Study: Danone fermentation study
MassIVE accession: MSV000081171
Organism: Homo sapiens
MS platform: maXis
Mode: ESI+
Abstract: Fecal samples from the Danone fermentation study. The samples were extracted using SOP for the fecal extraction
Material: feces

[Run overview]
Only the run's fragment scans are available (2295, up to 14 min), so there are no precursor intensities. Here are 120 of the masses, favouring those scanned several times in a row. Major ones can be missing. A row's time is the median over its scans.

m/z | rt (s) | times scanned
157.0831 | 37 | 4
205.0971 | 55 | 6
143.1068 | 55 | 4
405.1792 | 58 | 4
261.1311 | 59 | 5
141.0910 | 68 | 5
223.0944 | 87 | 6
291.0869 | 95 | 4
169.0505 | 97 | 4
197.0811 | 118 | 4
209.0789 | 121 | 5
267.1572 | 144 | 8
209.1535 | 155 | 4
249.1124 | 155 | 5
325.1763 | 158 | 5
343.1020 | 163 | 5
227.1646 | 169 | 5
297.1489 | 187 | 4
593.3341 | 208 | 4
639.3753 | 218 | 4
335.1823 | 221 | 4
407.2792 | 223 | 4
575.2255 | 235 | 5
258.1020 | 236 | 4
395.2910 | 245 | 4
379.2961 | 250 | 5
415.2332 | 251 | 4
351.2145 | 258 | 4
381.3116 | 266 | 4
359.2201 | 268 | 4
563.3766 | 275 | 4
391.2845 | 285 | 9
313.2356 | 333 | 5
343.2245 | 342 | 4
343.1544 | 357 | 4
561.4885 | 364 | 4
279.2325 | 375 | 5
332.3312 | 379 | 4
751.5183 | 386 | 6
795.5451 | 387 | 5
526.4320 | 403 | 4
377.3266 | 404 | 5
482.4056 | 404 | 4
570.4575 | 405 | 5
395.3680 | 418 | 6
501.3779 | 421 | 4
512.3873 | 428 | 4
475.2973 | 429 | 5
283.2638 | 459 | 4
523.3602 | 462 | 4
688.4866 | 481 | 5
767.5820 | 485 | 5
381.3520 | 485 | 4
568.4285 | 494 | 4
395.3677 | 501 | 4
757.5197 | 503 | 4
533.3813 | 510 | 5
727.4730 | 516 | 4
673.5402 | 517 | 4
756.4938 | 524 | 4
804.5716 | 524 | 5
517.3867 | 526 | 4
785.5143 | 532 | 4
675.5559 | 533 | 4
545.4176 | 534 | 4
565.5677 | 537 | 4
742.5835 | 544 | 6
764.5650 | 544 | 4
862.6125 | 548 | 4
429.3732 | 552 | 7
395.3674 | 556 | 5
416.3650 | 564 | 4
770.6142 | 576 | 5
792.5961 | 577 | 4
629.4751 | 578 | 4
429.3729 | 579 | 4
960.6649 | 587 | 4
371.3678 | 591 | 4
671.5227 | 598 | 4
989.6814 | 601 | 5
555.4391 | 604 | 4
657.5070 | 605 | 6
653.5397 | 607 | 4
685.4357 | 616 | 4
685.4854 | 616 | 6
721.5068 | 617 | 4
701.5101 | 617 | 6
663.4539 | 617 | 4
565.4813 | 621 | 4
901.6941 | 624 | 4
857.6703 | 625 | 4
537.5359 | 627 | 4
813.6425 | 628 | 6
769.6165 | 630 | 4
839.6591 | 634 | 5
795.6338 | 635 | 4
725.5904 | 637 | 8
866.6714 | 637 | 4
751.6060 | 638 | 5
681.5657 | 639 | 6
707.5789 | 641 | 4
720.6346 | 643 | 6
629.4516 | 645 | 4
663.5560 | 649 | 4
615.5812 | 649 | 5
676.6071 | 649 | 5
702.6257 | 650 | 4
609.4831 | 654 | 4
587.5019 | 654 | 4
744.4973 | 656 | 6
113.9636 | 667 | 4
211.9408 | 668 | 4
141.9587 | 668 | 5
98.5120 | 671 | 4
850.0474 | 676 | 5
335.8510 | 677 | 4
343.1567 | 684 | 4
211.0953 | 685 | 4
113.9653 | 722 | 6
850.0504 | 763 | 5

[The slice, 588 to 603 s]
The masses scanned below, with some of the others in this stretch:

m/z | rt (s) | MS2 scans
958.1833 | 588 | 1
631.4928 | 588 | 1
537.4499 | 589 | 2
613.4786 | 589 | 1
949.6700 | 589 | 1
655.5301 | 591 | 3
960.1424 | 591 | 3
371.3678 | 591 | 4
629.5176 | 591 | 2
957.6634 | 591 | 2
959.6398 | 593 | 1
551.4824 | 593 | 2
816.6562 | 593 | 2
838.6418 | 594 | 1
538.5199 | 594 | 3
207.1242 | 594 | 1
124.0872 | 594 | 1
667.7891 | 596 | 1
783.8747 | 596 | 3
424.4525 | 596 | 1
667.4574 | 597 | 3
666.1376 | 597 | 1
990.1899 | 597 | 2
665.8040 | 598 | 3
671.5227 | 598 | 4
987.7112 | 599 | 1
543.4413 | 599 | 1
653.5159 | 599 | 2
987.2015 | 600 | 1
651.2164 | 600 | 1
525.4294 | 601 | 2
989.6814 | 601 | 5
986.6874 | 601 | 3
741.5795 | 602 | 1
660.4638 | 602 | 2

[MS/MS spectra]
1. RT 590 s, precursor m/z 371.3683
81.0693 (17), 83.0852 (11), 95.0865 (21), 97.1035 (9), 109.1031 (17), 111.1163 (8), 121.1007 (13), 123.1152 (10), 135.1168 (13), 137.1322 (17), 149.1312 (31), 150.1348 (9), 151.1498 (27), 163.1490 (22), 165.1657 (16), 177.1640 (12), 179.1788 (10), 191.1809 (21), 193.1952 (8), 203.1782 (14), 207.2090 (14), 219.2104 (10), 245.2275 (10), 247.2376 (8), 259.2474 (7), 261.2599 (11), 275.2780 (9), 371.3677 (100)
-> Composition C27H47+; not identified further. A better scan would help confirm this.

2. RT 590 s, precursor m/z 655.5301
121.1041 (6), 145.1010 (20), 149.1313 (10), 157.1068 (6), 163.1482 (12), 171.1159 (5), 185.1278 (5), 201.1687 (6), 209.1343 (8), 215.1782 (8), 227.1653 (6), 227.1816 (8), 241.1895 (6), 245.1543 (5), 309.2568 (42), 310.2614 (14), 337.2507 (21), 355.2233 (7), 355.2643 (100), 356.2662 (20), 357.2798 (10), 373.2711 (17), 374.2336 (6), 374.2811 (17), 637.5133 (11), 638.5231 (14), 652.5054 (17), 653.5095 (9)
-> Composition C42H71O5+; not identified further. A better scan would help confirm this.
Peak assignments:
  374.2811: C24H38O3+•
  357.2798: C24H37O2+
  355.2643: C24H35O2+
  309.2568: C23H33+
  245.1543: C16H21O2+
  227.1653: C13H23O3+
  163.1482: C12H19+
  145.1010: C11H13+

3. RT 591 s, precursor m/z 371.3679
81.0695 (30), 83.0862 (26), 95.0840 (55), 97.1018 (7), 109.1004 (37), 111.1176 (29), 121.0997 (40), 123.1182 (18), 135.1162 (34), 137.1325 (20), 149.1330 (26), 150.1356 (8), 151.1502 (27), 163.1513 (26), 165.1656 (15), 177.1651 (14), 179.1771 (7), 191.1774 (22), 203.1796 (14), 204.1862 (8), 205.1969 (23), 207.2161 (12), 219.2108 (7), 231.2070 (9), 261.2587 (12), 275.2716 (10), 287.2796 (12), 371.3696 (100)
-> Composition C27H47+; not identified further. A better scan would help confirm this.

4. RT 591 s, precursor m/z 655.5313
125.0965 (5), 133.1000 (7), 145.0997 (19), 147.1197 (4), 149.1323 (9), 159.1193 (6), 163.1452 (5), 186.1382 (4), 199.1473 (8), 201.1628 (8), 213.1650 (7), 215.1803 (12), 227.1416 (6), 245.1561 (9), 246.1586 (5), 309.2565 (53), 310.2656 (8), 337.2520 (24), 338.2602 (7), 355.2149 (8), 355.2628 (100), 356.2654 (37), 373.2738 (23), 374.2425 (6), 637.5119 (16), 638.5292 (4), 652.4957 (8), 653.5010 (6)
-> Composition C42H71O5+; not identified further. A better scan would help confirm this.
Peak assignments:
  373.2738: C24H37O3+
  355.2628: C24H35O2+
  337.2520: C24H33O+
  215.1803: C16H23+
  213.1650: C16H21+
  149.1323: C11H17+
  125.0965: C8H13O+

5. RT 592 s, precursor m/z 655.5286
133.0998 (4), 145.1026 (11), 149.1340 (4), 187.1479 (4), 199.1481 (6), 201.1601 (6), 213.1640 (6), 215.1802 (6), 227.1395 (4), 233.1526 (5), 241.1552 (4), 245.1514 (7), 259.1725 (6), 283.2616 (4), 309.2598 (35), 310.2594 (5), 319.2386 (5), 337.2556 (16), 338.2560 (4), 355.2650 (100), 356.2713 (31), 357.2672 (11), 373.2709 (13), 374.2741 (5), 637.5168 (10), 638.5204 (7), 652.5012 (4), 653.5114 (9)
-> Composition C42H71O5+; not identified further. A better scan would help confirm this.
Peak assignments:
  356.2713: C24H36O2+•
  355.2650: C24H35O2+
  215.1802: C16H23+
  213.1640: C16H21+
  199.1481: C15H19+
  187.1479: C14H19+

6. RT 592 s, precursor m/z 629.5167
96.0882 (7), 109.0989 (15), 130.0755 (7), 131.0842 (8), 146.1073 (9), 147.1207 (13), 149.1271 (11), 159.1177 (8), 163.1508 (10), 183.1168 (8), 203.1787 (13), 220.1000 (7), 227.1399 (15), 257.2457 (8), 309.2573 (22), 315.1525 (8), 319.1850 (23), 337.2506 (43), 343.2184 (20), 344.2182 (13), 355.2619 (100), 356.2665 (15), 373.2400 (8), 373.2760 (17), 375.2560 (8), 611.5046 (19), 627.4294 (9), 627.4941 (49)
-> Ion formula probably C40H69O5+.

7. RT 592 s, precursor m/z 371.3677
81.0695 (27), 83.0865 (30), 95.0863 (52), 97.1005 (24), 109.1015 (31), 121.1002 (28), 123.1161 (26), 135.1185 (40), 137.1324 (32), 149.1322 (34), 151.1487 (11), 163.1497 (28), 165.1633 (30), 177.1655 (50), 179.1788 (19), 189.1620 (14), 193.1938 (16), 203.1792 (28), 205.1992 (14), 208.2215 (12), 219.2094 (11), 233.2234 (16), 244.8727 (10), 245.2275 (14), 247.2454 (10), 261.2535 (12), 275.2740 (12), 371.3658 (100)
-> Composition C27H47+; not identified further. A better scan would help confirm this.
Peak assignments:
  371.3658: C27H47+ (precursor)
  275.2740: C20H35+ loss of C7H12
  245.2275: C18H29+
  203.1792: C15H23+
  179.1788: C13H23+
  165.1633: C12H21+
  151.1487: C11H19+
  149.1322: C11H17+
  137.1324: C10H17+
  123.1161: C9H15+
  109.1015: C8H13+
  97.1005: C7H13+
  95.0863: C7H11+
  83.0865: C6H11+
  81.0695: C6H9+

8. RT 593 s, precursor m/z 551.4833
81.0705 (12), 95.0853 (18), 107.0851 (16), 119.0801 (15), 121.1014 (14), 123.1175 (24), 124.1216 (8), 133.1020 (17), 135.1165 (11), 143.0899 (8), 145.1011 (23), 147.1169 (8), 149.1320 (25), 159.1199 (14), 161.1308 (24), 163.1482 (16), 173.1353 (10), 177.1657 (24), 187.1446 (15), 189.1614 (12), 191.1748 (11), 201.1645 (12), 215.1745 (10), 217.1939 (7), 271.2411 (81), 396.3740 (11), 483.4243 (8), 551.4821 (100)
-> Fragments with one fitting formula: 163.1482 C12H19+, 149.1320 C11H17+, 147.1169 C11H15+, 145.1011 C11H13+, 135.1165 C10H15+, 133.1020 C10H13+, 123.1175 C9H15+, 121.1014 C9H13+, 107.0851 C8H11+, 95.0853 C7H11+, 81.0705 C6H9+. No formula scored well. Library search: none.

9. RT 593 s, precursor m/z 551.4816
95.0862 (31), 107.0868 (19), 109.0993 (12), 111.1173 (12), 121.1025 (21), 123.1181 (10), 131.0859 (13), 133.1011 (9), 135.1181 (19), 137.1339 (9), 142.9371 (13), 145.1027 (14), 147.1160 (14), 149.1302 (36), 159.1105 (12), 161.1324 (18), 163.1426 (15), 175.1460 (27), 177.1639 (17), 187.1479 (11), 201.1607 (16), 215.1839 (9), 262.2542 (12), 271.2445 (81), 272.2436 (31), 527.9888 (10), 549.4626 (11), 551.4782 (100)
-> Fragments with one fitting formula: 161.1324 C12H17+, 133.1011 C10H13+, 131.0859 C10H11+, 111.1173 C8H15+, 95.0862 C7H11+. No formula scored well. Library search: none.

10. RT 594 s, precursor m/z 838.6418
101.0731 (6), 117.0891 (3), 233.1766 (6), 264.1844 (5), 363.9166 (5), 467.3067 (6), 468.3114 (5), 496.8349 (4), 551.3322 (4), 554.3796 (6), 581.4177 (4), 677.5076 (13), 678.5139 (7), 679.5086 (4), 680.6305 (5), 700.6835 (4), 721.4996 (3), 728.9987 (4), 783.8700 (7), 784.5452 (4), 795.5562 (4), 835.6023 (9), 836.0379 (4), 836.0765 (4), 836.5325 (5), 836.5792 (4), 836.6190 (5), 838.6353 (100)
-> Composition C46H89NNaO10+; not identified further. This ion alone may not settle the call.

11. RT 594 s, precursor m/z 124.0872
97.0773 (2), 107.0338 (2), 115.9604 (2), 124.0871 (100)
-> Composition C6H10N3+; not identified further. A better scan would help confirm this.

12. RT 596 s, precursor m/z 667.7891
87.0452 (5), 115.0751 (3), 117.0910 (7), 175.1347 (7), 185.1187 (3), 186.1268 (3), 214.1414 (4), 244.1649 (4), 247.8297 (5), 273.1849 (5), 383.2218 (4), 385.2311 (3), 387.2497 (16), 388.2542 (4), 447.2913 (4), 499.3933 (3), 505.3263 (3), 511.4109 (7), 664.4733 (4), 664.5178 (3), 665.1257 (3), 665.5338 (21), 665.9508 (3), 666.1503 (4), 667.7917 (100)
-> Likely inorganic or metal-containing ion. A better scan would help confirm this.

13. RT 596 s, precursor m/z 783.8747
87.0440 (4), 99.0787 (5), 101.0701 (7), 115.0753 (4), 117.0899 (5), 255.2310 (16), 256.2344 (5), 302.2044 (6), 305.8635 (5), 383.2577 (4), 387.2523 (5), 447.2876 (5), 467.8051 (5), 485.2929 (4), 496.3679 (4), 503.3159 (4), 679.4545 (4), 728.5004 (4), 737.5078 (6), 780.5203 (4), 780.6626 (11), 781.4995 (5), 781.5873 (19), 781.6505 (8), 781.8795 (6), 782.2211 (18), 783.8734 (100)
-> Fragments with one fitting formula: 115.0753 C6H11O2+, 87.0440 C4H7O2+. No formula scored well. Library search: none.

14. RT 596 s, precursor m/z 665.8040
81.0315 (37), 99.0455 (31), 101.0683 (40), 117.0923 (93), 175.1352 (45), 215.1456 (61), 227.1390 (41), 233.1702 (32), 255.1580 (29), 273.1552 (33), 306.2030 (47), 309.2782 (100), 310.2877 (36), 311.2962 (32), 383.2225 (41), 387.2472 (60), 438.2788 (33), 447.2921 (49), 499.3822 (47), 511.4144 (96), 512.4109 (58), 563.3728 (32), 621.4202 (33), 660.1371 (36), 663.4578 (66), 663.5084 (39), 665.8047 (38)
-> Likely inorganic or metal-containing ion. A better scan would help confirm this.

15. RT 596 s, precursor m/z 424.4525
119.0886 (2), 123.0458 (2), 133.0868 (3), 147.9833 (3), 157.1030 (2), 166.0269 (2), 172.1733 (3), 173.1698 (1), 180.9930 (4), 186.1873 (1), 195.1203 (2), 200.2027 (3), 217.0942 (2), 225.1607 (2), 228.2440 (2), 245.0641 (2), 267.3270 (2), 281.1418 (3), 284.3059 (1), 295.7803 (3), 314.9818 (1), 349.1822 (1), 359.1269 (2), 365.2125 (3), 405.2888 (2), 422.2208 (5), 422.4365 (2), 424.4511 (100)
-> Ion formula probably C28H58NO+. A better scan would help confirm this.

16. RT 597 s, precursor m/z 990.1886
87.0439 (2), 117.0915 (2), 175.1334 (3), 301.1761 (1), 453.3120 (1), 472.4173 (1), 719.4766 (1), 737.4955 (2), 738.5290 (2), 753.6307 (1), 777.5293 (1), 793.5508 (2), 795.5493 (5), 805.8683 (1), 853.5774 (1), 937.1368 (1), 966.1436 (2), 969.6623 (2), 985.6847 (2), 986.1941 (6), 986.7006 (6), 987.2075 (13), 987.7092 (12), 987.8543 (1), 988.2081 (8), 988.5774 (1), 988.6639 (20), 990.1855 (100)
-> Fragments with one fitting formula: 117.0915 C6H13O2+, 87.0439 C4H7O2+. No formula scored well. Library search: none.

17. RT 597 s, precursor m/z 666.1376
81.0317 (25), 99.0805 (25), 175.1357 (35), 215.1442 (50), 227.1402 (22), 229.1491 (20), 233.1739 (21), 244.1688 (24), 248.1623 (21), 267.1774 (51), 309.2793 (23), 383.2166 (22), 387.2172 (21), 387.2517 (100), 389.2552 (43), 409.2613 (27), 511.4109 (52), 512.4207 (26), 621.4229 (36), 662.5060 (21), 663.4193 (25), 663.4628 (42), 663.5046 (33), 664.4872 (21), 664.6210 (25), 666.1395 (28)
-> Likely inorganic or metal-containing ion. A better scan would help confirm this.

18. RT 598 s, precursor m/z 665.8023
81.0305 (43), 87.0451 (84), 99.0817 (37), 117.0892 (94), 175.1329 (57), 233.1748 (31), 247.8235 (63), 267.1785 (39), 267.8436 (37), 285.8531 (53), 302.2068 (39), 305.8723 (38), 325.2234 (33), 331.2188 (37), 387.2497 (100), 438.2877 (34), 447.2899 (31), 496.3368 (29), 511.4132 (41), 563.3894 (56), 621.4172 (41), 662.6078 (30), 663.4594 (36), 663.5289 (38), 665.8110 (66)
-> Likely inorganic or metal-containing ion. A better scan would help confirm this.

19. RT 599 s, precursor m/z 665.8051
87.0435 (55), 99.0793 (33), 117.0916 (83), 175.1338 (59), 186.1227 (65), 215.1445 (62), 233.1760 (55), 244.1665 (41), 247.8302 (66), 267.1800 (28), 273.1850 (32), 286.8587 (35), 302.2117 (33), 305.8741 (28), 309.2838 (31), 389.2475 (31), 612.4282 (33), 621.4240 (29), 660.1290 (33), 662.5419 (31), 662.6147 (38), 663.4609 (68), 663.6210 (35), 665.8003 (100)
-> Likely inorganic or metal-containing ion. A better scan would help confirm this.

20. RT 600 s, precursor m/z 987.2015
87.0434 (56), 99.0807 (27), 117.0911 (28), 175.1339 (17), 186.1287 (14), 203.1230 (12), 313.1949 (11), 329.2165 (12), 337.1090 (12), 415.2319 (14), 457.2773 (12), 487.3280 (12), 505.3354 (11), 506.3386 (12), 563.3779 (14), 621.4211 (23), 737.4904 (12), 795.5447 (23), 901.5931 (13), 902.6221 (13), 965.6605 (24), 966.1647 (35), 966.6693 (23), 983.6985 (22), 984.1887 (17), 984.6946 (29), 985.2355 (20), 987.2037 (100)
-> Fragments with one fitting formula: 117.0911 C6H13O2+, 99.0807 C6H11O+. No formula scored well. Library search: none.

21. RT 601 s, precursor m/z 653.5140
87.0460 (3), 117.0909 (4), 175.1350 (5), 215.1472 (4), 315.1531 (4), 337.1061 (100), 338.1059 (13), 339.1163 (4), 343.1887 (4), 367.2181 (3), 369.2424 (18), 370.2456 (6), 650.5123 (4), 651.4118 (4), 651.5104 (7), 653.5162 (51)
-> Ranked ion formulas (unconfirmed): C34H73N2O7S+ 0.09. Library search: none.

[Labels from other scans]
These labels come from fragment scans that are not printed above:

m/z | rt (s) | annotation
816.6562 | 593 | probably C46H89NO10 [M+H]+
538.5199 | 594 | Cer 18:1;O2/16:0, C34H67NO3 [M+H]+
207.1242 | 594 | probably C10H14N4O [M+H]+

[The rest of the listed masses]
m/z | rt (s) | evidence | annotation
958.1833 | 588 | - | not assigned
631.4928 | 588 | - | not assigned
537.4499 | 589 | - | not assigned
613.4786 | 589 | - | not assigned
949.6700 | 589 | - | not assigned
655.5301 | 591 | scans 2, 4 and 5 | probably C42H71O5+
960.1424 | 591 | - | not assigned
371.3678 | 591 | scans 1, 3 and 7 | probably C27H47+
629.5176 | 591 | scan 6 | tentatively C40H69O5+
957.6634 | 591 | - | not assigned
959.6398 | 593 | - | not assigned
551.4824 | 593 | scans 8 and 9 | not assigned
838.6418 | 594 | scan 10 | probably C46H89NNaO10+
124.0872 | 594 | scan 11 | probably C6H10N3+
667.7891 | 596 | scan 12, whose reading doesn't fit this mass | not assigned
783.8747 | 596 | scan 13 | not assigned
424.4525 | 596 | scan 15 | tentatively C28H58NO+
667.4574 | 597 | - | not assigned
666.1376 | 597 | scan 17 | probably an inorganic or metal-containing ion
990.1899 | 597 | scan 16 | not assigned
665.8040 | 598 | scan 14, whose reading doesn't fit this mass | not assigned
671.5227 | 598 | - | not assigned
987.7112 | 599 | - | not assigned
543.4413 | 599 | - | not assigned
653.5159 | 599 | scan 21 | not assigned
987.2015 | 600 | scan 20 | not assigned
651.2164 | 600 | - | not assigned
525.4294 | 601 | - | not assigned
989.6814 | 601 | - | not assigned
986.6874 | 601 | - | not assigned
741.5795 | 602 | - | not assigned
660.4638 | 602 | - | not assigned